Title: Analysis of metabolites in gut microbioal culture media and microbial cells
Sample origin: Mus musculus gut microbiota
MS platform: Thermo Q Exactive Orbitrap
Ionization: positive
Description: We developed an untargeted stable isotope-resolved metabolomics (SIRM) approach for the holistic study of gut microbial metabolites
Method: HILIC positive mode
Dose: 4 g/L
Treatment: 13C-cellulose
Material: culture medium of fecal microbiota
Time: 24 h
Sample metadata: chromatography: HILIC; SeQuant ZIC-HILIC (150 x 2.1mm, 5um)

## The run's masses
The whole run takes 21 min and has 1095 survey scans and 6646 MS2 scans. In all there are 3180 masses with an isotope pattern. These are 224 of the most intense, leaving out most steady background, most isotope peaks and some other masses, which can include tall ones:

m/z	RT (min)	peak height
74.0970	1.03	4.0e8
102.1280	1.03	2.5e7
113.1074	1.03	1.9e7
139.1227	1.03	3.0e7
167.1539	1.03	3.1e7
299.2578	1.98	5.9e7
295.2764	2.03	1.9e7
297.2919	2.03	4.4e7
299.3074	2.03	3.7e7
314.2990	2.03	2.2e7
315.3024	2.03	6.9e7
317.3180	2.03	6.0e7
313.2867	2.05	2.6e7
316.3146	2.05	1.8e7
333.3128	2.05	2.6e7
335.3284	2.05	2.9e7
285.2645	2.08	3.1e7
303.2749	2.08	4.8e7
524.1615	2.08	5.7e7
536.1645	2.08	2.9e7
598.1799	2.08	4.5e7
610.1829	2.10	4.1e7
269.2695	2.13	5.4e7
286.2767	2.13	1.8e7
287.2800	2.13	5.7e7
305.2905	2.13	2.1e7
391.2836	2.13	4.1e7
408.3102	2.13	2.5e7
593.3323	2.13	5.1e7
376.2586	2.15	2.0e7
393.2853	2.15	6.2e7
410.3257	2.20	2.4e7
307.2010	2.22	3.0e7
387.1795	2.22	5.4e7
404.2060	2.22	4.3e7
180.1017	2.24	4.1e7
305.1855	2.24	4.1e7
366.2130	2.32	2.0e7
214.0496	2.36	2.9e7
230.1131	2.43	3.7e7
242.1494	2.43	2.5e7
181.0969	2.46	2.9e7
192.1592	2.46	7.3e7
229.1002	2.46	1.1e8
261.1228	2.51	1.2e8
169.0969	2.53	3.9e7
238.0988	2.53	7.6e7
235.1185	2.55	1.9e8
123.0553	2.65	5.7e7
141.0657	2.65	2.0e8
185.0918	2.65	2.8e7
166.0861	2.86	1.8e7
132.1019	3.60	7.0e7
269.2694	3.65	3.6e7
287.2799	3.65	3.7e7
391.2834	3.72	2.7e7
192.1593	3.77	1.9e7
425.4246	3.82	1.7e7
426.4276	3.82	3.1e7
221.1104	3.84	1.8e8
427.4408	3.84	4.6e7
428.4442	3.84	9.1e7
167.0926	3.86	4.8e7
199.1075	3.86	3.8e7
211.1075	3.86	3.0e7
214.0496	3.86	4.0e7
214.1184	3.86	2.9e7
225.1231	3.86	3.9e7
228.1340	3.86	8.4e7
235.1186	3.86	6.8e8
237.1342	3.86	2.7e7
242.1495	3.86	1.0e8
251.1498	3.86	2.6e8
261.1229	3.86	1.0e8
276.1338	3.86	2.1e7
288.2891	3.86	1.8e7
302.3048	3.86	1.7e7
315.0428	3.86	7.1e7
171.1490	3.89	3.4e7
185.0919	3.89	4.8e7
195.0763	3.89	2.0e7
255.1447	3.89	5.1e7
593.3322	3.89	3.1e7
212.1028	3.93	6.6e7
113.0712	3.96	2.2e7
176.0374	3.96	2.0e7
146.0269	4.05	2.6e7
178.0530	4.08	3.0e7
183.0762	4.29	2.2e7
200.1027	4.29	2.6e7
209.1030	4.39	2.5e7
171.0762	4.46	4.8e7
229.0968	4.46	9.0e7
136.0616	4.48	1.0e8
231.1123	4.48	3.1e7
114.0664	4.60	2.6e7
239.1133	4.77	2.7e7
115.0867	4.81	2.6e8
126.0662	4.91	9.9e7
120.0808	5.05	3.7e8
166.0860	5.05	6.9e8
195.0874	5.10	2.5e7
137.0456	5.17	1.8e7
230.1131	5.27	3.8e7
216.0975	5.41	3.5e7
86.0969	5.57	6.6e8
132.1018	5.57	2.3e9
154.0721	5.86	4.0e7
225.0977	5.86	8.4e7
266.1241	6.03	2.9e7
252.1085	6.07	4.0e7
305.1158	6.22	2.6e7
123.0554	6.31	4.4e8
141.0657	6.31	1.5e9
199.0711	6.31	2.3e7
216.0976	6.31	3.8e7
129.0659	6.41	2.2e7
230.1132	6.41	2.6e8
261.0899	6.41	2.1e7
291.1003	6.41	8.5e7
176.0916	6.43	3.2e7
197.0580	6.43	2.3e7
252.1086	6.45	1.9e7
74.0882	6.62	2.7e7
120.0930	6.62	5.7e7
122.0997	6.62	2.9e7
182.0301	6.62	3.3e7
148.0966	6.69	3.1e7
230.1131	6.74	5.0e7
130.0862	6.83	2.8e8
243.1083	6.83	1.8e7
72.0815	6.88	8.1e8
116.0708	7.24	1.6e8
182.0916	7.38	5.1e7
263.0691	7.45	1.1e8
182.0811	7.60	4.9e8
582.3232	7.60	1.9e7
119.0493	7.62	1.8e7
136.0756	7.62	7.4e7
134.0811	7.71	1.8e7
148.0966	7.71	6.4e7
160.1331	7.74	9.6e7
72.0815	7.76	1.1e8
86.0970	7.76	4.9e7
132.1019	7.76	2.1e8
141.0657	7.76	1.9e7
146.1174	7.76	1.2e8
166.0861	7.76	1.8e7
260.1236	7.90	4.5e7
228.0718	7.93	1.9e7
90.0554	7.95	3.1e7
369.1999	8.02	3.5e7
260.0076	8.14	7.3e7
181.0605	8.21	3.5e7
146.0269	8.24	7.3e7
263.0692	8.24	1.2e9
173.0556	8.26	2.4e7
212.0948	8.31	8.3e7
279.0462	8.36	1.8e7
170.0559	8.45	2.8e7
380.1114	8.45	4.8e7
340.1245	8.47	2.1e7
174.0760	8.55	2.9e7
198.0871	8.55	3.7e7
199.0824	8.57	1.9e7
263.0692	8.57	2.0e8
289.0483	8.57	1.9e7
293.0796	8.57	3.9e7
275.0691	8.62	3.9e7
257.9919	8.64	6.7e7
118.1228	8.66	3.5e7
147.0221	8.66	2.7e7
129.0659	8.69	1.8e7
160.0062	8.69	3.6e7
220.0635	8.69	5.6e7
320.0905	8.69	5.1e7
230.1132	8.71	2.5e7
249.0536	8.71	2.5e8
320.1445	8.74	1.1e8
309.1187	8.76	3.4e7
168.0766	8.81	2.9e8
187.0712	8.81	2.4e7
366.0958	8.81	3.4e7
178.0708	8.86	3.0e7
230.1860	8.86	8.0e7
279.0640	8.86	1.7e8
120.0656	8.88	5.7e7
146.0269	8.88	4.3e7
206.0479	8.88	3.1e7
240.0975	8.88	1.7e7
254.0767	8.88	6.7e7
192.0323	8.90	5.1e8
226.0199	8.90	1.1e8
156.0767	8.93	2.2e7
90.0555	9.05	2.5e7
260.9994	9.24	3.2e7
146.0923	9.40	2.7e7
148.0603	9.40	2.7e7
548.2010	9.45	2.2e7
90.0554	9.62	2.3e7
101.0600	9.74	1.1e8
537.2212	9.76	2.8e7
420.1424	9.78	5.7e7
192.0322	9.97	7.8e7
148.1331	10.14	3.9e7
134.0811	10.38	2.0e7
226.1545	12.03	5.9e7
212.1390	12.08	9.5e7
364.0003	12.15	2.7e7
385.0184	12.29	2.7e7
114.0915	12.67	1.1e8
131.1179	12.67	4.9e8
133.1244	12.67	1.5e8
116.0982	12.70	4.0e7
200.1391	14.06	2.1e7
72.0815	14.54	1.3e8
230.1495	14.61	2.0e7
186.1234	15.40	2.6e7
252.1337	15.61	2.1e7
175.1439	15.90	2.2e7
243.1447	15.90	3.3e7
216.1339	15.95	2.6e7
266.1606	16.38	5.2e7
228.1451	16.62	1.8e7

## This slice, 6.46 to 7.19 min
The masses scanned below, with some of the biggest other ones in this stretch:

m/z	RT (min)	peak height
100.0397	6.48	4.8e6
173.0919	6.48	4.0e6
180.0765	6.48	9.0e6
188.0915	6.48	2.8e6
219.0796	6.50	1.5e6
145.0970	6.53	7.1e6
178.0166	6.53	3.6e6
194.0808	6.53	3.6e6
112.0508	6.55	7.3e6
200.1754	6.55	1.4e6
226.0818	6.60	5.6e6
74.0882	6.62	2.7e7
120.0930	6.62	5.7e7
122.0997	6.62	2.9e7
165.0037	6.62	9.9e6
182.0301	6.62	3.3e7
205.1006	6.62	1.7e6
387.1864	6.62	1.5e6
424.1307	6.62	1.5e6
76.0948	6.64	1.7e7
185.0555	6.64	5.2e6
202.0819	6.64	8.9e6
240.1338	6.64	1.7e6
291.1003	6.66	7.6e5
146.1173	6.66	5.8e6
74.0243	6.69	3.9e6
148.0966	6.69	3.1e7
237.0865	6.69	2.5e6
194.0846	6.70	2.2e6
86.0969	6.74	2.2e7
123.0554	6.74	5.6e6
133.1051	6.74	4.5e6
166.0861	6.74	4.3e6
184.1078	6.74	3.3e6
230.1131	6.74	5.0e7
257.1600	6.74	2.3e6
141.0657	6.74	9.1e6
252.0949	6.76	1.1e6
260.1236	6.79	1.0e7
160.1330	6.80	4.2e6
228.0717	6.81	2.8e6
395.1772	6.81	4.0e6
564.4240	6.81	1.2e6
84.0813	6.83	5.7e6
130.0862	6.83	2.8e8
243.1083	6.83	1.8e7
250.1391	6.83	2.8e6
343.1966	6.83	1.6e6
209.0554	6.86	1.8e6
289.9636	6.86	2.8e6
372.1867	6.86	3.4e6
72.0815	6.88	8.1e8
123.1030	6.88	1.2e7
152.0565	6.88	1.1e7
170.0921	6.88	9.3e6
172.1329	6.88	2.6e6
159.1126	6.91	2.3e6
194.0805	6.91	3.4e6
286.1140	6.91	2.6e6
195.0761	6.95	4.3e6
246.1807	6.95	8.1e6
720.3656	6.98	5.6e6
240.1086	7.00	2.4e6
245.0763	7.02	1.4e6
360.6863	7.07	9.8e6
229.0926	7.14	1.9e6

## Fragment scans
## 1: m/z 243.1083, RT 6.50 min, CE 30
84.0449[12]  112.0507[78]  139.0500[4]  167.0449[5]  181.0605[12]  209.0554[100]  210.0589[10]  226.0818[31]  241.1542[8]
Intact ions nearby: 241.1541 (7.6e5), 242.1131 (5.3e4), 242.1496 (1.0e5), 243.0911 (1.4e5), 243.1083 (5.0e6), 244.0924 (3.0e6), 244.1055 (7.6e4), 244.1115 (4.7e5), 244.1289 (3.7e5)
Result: Ion formula C9H15N4O4+; adduct and structure open. Likely class: Carboxylic acids and derivatives.
Peak assignments:
84.0449 = C4H6NO+ loss of C5H9N3O3
112.0507 = C4H6N3O+ loss of C5H9NO3
139.0500 = C6H7N2O2+ loss of C3H8N2O2
167.0449 = C7H7N2O3+ loss of C2H8N2O
181.0605 = C8H9N2O3+ loss of CH6N2O
226.0818 = C9H12N3O4+ loss of NH3

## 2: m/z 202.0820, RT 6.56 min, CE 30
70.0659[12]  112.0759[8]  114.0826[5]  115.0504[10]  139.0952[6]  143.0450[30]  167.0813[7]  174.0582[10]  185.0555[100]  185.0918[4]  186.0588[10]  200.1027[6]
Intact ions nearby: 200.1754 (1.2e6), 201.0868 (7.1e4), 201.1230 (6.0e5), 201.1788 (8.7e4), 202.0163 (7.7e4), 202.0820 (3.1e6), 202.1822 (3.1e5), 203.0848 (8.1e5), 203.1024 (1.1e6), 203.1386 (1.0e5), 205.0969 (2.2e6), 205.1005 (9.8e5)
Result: Mass differences fit NH3 to 185.0555. By mass alone: 143.0450 C5H7N2O3+, 115.0504 C4H7N2O2+, 70.0659 C4H8N+. No confident formula. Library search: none.

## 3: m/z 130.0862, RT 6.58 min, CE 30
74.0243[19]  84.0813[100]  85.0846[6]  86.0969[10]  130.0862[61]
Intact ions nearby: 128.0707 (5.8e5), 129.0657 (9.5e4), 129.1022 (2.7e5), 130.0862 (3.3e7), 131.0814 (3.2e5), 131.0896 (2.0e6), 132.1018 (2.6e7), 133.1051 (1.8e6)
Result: Ion formula C6H12NO2+; adduct and structure open.
Peak assignments:
74.0243 = C2H4NO2+ loss of C4H8
84.0813 = C5H10N+ loss of CH2O2
86.0969 = C5H12N+ loss of CO2
130.0862 = C6H12NO2+ precursor

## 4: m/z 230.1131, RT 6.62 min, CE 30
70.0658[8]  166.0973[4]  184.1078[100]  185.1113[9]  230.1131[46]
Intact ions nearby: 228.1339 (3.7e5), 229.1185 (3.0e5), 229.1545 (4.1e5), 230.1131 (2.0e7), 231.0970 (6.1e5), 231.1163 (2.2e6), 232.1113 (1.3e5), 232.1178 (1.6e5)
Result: C9H16N3O4+; most likely C9H15N3O4 as [M+H]+. No structure assigned.
Peak assignments:
70.0658 = C4H8N+ loss of C5H8N2O4
166.0973 = C8H12N3O+ loss of CH2O2 + H2O
184.1078 = C8H14N3O2+ loss of CH2O2
230.1131 = C9H16N3O4+ precursor

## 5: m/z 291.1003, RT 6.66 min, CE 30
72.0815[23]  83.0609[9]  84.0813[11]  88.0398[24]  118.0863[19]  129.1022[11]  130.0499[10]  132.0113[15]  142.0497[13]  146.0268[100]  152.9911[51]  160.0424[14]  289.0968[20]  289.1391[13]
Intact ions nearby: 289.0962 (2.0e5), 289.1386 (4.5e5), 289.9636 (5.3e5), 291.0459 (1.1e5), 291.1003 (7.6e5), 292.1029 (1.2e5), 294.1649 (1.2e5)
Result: C11H19N2O5S+; most likely C11H18N2O5S as [M+H]+. No structure assigned.
Peak assignments:
72.0815 = C4H10N+
83.0609 = C4H7N2+
84.0813 = C5H10N+
88.0398 = C3H6NO2+
118.0863 = C5H12NO2+ loss of C6H7NO3S
129.1022 = C6H13N2O+ loss of C5H6O4S
130.0499 = C5H8NO3+ loss of C6H11NO2S
132.0113 = C4H6NO2S+ loss of C7H13NO3
142.0497 = C6H8NO3+ loss of C5H11NO2S
146.0268 = C5H8NO2S+ loss of C6H11NO3
160.0424 = C6H10NO2S+ loss of C5H9NO3
Ranked candidates for C11H18N2O5S [M+H]+:
CC(C)C(NC(=O)C1CSCC(C(=O)O)N1)C(=O)O (in silico): 11%
not listed: 89%

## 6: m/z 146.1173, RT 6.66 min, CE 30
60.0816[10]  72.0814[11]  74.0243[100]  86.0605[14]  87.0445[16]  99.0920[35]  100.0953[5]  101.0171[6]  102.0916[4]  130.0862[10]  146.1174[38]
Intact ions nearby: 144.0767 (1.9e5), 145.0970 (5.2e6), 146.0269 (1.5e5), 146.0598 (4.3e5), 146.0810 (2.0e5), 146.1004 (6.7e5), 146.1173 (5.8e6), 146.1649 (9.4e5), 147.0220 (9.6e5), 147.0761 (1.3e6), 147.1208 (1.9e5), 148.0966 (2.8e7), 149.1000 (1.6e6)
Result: Ion formula C7H16NO2+; adduct and structure open.
Peak assignments:
60.0816 = C3H10N+ loss of C4H6O2
72.0814 = C4H10N+ loss of C3H6O2
74.0243 = C2H4NO2+ loss of C5H12
86.0605 = C4H8NO+ loss of C3H8O
87.0445 = C4H7O2+ loss of C3H9N
102.0916 = C5H12NO+ loss of C2H4O
130.0862 = C6H12NO2+ loss of CH4
146.1174 = C7H16NO2+ precursor

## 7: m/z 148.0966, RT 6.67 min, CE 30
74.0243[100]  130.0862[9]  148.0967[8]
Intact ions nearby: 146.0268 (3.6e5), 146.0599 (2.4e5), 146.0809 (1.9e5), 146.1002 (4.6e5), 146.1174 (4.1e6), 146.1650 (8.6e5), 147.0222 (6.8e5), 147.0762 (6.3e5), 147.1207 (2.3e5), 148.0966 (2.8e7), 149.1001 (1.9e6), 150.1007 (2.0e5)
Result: Ion formula C6H14NO3+; adduct and structure open.
Peak assignments:
74.0243 = C2H4NO2+ loss of C4H10O
130.0862 = C6H12NO2+ loss of H2O
148.0967 = C6H14NO3+ precursor

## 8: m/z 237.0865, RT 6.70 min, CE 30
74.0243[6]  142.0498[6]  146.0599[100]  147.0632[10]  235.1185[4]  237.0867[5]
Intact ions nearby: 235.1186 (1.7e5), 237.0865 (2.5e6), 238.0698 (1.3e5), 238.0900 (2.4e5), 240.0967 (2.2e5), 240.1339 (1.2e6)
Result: Ion formula C11H13N2O4+; adduct and structure open.
Peak assignments:
74.0243 = C2H4NO2+ loss of C9H9NO2
142.0498 = C6H8NO3+ loss of C5H5NO
146.0599 = C9H8NO+ loss of C2H5NO3
237.0867 = C11H13N2O4+ precursor
Ranked candidates for C11H12N2O4 [M+H]+:
3-(3-hydroxy-2-oxo-2,3-dihydro-1H-indol-3-yl)-alanine, NC(CC1(O)C(=O)Nc2ccccc21)C(=O)O: 34%
O=C(O)C(Cc1c[nH]c2ccc(O)cc12)NO: 6%
Formylkynurenine, NC(CC(=O)c1ccccc1NC=O)C(=O)O: 4%
not listed: 56%

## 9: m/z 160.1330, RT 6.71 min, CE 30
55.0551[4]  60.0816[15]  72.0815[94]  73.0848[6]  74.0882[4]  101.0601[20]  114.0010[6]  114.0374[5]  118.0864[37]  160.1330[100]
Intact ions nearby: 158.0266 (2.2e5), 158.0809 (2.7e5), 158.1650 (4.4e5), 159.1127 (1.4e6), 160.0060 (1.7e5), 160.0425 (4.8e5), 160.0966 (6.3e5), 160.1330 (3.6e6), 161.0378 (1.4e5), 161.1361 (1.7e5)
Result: Ion formula C8H18NO2+; adduct and structure open.
Peak assignments:
55.0551 = C4H7+ loss of C4H11NO2
60.0816 = C3H10N+ loss of C5H8O2
72.0815 = C4H10N+ loss of C4H8O2
101.0601 = C5H9O2+ loss of C3H9N
118.0864 = C5H12NO2+ loss of C3H6
160.1330 = C8H18NO2+ precursor

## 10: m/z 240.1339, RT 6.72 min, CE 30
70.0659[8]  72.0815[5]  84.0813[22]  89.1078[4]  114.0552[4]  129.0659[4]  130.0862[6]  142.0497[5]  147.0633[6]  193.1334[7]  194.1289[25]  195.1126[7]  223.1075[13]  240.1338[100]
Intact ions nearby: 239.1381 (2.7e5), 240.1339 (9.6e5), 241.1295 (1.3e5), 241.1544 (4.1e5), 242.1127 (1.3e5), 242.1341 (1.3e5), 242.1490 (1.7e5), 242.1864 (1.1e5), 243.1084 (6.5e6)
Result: C11H18N3O3+; most likely C11H17N3O3 as [M+H]+. No structure assigned.
Peak assignments:
70.0659 = C4H8N+ loss of C7H10N2O3
72.0815 = C4H10N+ loss of C7H8N2O3
84.0813 = C5H10N+ loss of C6H8N2O3
89.1078 = C4H13N2+ loss of C7H5NO3
114.0552 = C5H8NO2+ loss of C6H10N2O
129.0659 = C5H9N2O2+ loss of C6H9NO
130.0862 = C6H12NO2+ loss of C5H6N2O
142.0497 = C6H8NO3+ loss of C5H10N2
194.1289 = C10H16N3O+ loss of CH2O2
195.1126 = C10H15N2O2+ loss of CH3NO
223.1075 = C11H15N2O3+ loss of NH3
240.1338 = C11H18N3O3+ precursor

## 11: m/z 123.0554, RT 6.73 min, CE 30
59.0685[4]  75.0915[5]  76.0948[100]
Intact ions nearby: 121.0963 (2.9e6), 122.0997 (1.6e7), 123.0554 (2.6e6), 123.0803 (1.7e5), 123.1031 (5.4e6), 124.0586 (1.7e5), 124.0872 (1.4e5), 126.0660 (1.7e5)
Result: Ion formula C6H7N2O+; adduct and structure open. A better scan would help confirm this. Much of the strong signal is not assigned to this ion. The spectrum may be mixed.

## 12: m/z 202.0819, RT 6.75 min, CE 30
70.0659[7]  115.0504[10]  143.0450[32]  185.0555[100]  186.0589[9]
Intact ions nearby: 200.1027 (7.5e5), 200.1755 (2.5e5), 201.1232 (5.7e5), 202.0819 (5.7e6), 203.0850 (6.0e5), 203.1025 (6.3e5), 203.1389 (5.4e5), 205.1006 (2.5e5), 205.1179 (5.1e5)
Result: Ion formula C7H12N3O4+; adduct and structure open.
Peak assignments:
70.0659 = C4H8N+ loss of C3H4N2O4
115.0504 = C4H7N2O2+ loss of C3H5NO2
143.0450 = C5H7N2O3+ loss of C2H5NO
185.0555 = C7H9N2O4+ loss of NH3

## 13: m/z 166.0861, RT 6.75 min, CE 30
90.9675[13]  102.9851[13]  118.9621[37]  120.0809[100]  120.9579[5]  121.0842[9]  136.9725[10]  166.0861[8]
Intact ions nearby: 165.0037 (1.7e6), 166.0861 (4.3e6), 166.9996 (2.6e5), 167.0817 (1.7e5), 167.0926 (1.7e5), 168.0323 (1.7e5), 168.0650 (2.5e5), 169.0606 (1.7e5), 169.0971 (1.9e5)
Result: Ion formula C9H12NO2+; adduct and structure open.
Peak assignments:
120.0809 = C8H10N+ loss of CH2O2
166.0861 = C9H12NO2+ precursor

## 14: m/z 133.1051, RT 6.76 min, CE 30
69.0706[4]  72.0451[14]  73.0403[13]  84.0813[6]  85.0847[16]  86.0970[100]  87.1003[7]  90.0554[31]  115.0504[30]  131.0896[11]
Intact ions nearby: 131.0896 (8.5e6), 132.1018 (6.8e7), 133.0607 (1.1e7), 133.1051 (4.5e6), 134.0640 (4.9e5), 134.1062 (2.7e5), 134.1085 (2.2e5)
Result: Tentatively Leucine, CC(C)CC(N)C(=O)O or a related isomer (C6H13NO2, [M+H]+). Likely class: Carboxylic acids and derivatives. What was isolated is the M+1 isotope of that ion. The spectrum may be mixed.

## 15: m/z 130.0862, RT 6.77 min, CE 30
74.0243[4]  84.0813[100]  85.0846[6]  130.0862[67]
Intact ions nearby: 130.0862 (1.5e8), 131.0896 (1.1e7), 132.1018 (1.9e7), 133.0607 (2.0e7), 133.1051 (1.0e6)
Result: C6H12NO2+; most likely C6H11NO2 as [M+H]+. No structure assigned.
Peak assignments:
74.0243 = C2H4NO2+ loss of C4H8
84.0813 = C5H10N+ loss of CH2O2
130.0862 = C6H12NO2+ precursor
Ranked candidates for C6H11NO2 [M+H]+:
Pipecolic acid, O=C(O)C1CCCCN1: 14%
not listed: 86%

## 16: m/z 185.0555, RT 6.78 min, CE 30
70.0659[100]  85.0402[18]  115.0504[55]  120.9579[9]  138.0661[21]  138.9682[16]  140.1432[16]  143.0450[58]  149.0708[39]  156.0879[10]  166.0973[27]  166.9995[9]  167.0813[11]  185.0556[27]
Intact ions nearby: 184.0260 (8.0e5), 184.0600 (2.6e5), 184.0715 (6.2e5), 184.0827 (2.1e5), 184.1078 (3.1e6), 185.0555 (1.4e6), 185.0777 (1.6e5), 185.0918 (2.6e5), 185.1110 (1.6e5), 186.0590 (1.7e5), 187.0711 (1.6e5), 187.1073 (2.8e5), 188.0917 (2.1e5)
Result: Elutes with scan 12, which has this ion among its fragments, so it may be a piece broken off in the ion source. From this scan alone: Best ion formula, uncertain: C7H9N2O4+.
Peak assignments:
70.0659 = C4H8N+ loss of C3HNO4
85.0402 = C3H5N2O+ loss of C4H4O3
115.0504 = C4H7N2O2+ loss of C3H2O2
143.0450 = C5H7N2O3+ loss of C2H2O
185.0556 = C7H9N2O4+ precursor

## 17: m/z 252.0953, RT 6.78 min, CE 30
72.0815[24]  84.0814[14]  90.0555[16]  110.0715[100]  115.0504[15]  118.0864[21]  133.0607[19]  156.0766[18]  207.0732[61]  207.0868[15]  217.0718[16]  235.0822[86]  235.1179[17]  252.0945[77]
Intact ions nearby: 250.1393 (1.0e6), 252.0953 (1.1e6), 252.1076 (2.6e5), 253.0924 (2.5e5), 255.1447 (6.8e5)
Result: Elutes with scan 4, and together they fit one molecule, C9H15N3O4, as [M+H]+ there and [M+Na]+ here. The ion is then C9H15N3NaO4+.
Peak assignments:
72.0815 = C4H10N+ loss of C5H5N2NaO4
84.0814 = C5H10N+ loss of C4H5N2NaO4
90.0555 = C3H8NO2+ loss of C6H7N2NaO2
110.0715 = C5H8N3+ loss of C4H7NaO4
115.0504 = C4H7N2O2+ loss of C5H8NNaO2
118.0864 = C5H12NO2+ loss of C4H3N2NaO2
133.0607 = C4H9N2O3+ loss of C5H6NNaO
156.0766 = C6H10N3O2+ loss of C3H5NaO2
207.0732 = C8H12N2NaO3+ loss of CH3NO
252.0945 = C9H15N3NaO4+ precursor

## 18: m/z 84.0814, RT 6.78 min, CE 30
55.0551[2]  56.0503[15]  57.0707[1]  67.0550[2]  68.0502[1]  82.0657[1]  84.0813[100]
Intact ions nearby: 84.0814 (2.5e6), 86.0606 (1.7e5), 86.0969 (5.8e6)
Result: Comes out with scan 15, which has this ion among its fragments, so it may be a piece broken off in the ion source. Without that clue: Ion formula C5H10N+; adduct and structure open.
Peak assignments:
55.0551 = C4H7+ loss of CH3N
56.0503 = C3H6N+ loss of C2H4
57.0707 = C4H9+ loss of HCN
67.0550 = C5H7+ loss of NH3
68.0502 = C4H6N+ loss of CH4
84.0813 = C5H10N+ precursor
Ranked candidates:
Prolinol, OCC1CCCN1 as [M+H-H2O]+: 14%
piperidin-3-ol, OC1CCCNC1 as [M+H-H2O]+: 10%
Tetrahydropyridine, C1=CNCCC1 as [M+H]+: 5%
not listed: 71%

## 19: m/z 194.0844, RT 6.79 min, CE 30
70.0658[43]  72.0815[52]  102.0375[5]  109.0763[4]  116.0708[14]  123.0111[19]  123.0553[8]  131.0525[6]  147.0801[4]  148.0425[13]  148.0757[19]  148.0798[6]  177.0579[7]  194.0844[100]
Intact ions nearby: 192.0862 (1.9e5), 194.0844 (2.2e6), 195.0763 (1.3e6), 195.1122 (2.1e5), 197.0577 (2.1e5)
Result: C7H16NO3S+; most likely C7H15NO3S as [M+H]+. No structure assigned.
Peak assignments:
70.0658 = C4H8N+ loss of C3H8O3S
72.0815 = C4H10N+ loss of C3H6O3S
102.0375 = C4H8NS+ loss of C3H8O3
116.0708 = C5H10NO2+ loss of C2H6OS
123.0111 = C3H7O3S+ loss of C4H9N
131.0525 = C6H11OS+ loss of CH5NO2
148.0425 = C5H10NO2S+ loss of C2H6O
148.0798 = C6H14NOS+ loss of CH2O2
177.0579 = C7H13O3S+ loss of NH3
194.0844 = C7H16NO3S+ precursor

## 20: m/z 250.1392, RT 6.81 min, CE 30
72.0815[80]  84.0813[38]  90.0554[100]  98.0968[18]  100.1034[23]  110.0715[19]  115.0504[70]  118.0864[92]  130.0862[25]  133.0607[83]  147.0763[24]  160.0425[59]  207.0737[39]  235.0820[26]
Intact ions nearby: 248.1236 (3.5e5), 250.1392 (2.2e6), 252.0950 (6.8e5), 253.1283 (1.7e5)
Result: By mass alone: 147.0763 C5H11N2O3+, 118.0864 C5H12NO2+, 115.0504 C4H7N2O2+, 98.0968 C6H12N+, 90.0554 C3H8NO2+, 84.0813 C5H10N+, 72.0815 C4H10N+. Often a marker: 84.0813 (lysine or pipecolate immonium); isomers are possible. Tentative formulas, best first: C9H20N3O5+ 0.21. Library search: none.

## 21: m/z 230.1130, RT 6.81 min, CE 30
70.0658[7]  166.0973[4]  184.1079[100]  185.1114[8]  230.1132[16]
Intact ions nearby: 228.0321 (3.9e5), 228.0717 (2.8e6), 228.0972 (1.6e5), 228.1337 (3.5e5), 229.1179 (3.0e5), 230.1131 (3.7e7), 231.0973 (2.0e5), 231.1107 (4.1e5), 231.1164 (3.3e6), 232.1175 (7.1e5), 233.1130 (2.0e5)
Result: C9H16N3O4+; most likely C9H15N3O4 as [M+H]+. No structure assigned. Likely class: Carboxylic acids and derivatives.
Peak assignments:
70.0658 = C4H8N+ loss of C5H8N2O4
166.0973 = C8H12N3O+ loss of CH2O2 + H2O
184.1079 = C8H14N3O2+ loss of CH2O2
230.1132 = C9H16N3O4+ precursor

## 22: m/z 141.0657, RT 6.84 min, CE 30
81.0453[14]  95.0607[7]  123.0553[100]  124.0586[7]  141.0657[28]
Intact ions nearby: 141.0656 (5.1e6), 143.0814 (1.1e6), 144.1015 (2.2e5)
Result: [M+H]+ of C6H8N2O2; best candidate, uncertain: imidazole propionate, O=C(O)CCc1c[nH]cn1.
Peak assignments:
81.0453 = C4H5N2+ loss of C2H4O2
95.0607 = C5H7N2+ loss of CH2O2
123.0553 = C6H7N2O+ loss of H2O
141.0657 = C6H9N2O2+ precursor
Ranked candidates for C6H8N2O2 [M+H]+:
imidazole propionate, O=C(O)CCc1c[nH]cn1: 53%
2-(1,2-dihydropyrazin-2-yl)acetic acid, O=C(O)CC1C=NC=CN1: 5%
not listed: 42%

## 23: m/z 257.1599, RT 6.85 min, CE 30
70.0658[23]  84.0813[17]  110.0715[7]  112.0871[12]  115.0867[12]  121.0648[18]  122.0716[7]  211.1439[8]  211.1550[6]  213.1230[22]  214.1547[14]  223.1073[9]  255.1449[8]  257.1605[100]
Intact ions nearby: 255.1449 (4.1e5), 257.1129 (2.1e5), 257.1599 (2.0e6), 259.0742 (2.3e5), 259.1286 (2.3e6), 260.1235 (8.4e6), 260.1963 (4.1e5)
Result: Comes out with scan 10, and the two masses fit one molecule, C11H17N3O3, as [M+H]+ there and [M+NH4]+ here. The ion is then C11H21N4O3+.
Peak assignments:
70.0658 = C4H8N+ loss of C7H13N3O3
84.0813 = C5H10N+ loss of C6H11N3O3
110.0715 = C5H8N3+ loss of C6H13NO3
112.0871 = C5H10N3+ loss of C6H11NO3
115.0867 = C5H11N2O+ loss of C6H10N2O2
121.0648 = C8H9O+ loss of C3H12N4O2
122.0716 = C6H8N3+ loss of C5H13NO3
211.1550 = C10H19N4O+ loss of CH2O2
213.1230 = C10H17N2O3+ loss of CH4N2
214.1547 = C10H20N3O2+ loss of HNCO
257.1605 = C11H21N4O3+ precursor

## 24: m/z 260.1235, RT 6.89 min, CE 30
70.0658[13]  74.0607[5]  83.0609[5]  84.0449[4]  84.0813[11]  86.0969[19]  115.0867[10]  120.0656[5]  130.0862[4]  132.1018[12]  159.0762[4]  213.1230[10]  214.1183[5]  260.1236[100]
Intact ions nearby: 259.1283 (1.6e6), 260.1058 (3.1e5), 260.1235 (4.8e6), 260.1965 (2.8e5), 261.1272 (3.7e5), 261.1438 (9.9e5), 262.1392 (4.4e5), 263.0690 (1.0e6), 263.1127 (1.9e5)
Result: Best ion formula, uncertain: C10H18N3O5+.
Peak assignments:
70.0658 = C4H8N+ loss of C6H10N2O5
74.0607 = C3H8NO+ loss of C7H10N2O4
83.0609 = C4H7N2+ loss of C6H11NO5
84.0449 = C4H6NO+ loss of C6H12N2O4
84.0813 = C5H10N+ loss of C5H8N2O5
86.0969 = C5H12N+ loss of C5H6N2O5
115.0867 = C5H11N2O+ loss of C5H7NO4
120.0656 = C4H10NO3+ loss of C6H8N2O2
130.0862 = C6H12NO2+ loss of C4H6N2O3
132.1018 = C6H14NO2+ loss of C4H4N2O3
159.0762 = C6H11N2O3+ loss of C4H7NO2
214.1183 = C9H16N3O3+ loss of CH2O2
260.1236 = C10H18N3O5+ precursor

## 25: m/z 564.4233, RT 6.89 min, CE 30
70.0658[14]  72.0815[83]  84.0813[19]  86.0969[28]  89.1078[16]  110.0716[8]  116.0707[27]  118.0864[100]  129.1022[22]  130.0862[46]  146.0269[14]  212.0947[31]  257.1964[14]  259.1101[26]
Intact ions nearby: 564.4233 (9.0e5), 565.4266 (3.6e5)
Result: By mass alone: 118.0864 C5H12NO2+, 116.0707 C5H10NO2+, 89.1078 C4H13N2+, 86.0969 C5H12N+, 84.0813 C5H10N+, 72.0815 C4H10N+, 70.0658 C4H8N+. Often a marker: 86.0969 (leucine or isoleucine immonium), 84.0813 (lysine or pipecolate immonium); isomers are possible. No confident formula. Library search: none.

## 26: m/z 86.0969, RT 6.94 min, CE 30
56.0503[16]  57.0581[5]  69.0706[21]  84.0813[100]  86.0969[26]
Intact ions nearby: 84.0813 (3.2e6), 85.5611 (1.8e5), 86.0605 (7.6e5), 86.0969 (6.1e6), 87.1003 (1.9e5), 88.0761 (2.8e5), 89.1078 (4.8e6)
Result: Best ion formula, uncertain: C5H12N+. A better scan would help confirm this.

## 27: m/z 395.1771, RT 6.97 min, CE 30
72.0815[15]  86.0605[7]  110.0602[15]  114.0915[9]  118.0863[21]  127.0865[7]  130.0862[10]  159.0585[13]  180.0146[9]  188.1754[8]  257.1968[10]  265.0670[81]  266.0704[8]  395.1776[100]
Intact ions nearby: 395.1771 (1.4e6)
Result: By mass alone: 118.0863 C5H12NO2+, 86.0605 C4H8NO+, 72.0815 C4H10N+. Tentative formulas, best first: C15H31N4O4S2+ 0.11. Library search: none.

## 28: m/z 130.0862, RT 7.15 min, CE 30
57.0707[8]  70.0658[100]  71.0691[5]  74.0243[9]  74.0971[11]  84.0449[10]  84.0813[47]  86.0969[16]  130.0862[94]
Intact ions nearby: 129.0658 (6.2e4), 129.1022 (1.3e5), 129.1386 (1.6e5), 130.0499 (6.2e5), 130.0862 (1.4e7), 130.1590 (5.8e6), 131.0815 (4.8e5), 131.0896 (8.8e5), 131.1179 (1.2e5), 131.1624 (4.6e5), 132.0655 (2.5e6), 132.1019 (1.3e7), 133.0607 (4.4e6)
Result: Ion formula C6H12NO2+; adduct and structure open.
Peak assignments:
57.0707 = C4H9+ loss of C2H3NO2
70.0658 = C4H8N+ loss of C2H4O2
74.0243 = C2H4NO2+ loss of C4H8
74.0971 = C4H12N+ loss of C2O2
84.0449 = C4H6NO+ loss of C2H6O
84.0813 = C5H10N+ loss of CH2O2
86.0969 = C5H12N+ loss of CO2
130.0862 = C6H12NO2+ precursor

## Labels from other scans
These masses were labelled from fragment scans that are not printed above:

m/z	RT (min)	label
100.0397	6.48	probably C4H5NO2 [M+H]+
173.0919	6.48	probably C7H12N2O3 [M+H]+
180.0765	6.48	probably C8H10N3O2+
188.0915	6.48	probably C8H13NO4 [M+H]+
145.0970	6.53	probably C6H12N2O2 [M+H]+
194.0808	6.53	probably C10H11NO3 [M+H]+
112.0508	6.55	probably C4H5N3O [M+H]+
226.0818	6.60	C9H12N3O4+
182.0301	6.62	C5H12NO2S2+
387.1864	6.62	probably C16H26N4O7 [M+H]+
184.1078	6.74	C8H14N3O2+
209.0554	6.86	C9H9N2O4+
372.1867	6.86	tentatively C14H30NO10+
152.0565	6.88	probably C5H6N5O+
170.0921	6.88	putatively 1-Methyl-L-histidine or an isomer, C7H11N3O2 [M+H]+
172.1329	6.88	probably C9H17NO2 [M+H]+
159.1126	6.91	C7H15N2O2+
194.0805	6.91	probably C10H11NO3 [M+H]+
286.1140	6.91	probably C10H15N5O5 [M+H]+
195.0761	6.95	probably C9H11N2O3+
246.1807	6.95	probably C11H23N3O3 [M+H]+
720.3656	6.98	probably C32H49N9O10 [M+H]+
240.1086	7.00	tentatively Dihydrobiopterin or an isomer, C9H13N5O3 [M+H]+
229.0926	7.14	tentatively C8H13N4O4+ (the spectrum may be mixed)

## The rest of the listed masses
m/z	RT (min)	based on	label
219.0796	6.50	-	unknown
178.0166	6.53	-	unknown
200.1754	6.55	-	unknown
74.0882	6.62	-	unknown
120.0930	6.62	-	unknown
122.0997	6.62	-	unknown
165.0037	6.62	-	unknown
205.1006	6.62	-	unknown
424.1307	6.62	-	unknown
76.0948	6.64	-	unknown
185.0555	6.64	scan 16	tentatively C7H9N2O4+
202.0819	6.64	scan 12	C7H12N3O4+
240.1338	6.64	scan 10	probably C11H17N3O3 [M+H]+
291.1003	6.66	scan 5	probably C11H18N2O5S [M+H]+
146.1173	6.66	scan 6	C7H16NO2+
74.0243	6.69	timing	probably an in-source fragment of the molecule that gives 148.0966 (C6H14NO3+)
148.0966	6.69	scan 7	C6H14NO3+
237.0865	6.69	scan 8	C11H13N2O4+
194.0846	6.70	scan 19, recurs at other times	probably C7H15NO3S [M+H]+ (perhaps background, or a peak's tail)
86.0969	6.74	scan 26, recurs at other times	tentatively C5H12N+ (perhaps background, or a peak's tail)
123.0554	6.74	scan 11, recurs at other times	probably C6H7N2O+ (the spectrum may be mixed) (perhaps background, or a peak's tail)
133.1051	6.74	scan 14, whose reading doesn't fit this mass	unknown
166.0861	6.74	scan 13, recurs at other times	C9H12NO2+ (perhaps background, or a peak's tail)
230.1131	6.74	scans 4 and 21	probably C9H15N3O4 [M+H]+
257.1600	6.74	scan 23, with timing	probably [M+NH4]+ of the molecule that gives 240.1338 (C11H17N3O3)
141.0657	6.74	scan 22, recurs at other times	tentatively imidazole propionate, C6H8N2O2 [M+H]+ (perhaps background, or a peak's tail)
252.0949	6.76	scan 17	tentatively C9H15N3NaO4+
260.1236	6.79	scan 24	tentatively C10H18N3O5+
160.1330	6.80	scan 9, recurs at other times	C8H18NO2+ (perhaps background, or a peak's tail)
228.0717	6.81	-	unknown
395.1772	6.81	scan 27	unknown
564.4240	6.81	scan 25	unknown
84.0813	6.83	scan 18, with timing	C5H10N+, probably an in-source fragment of the molecule that gives 130.0862 (C6H11NO2)
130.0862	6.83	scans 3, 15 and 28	probably C6H11NO2 [M+H]+
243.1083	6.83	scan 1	C9H15N4O4+
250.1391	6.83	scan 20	unknown
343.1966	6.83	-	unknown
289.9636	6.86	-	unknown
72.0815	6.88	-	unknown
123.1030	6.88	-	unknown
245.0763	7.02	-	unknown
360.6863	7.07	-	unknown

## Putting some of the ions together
- At 6.64 min, 2 masses probably come from one molecule, C11H17N3O3: 240.1338 [M+H]+ and 257.1600 [M+NH4]+.
- At 6.83 min, 2 masses probably come from one molecule, C6H11NO2: 130.0862 [M+H]+ and 84.0813 fragment.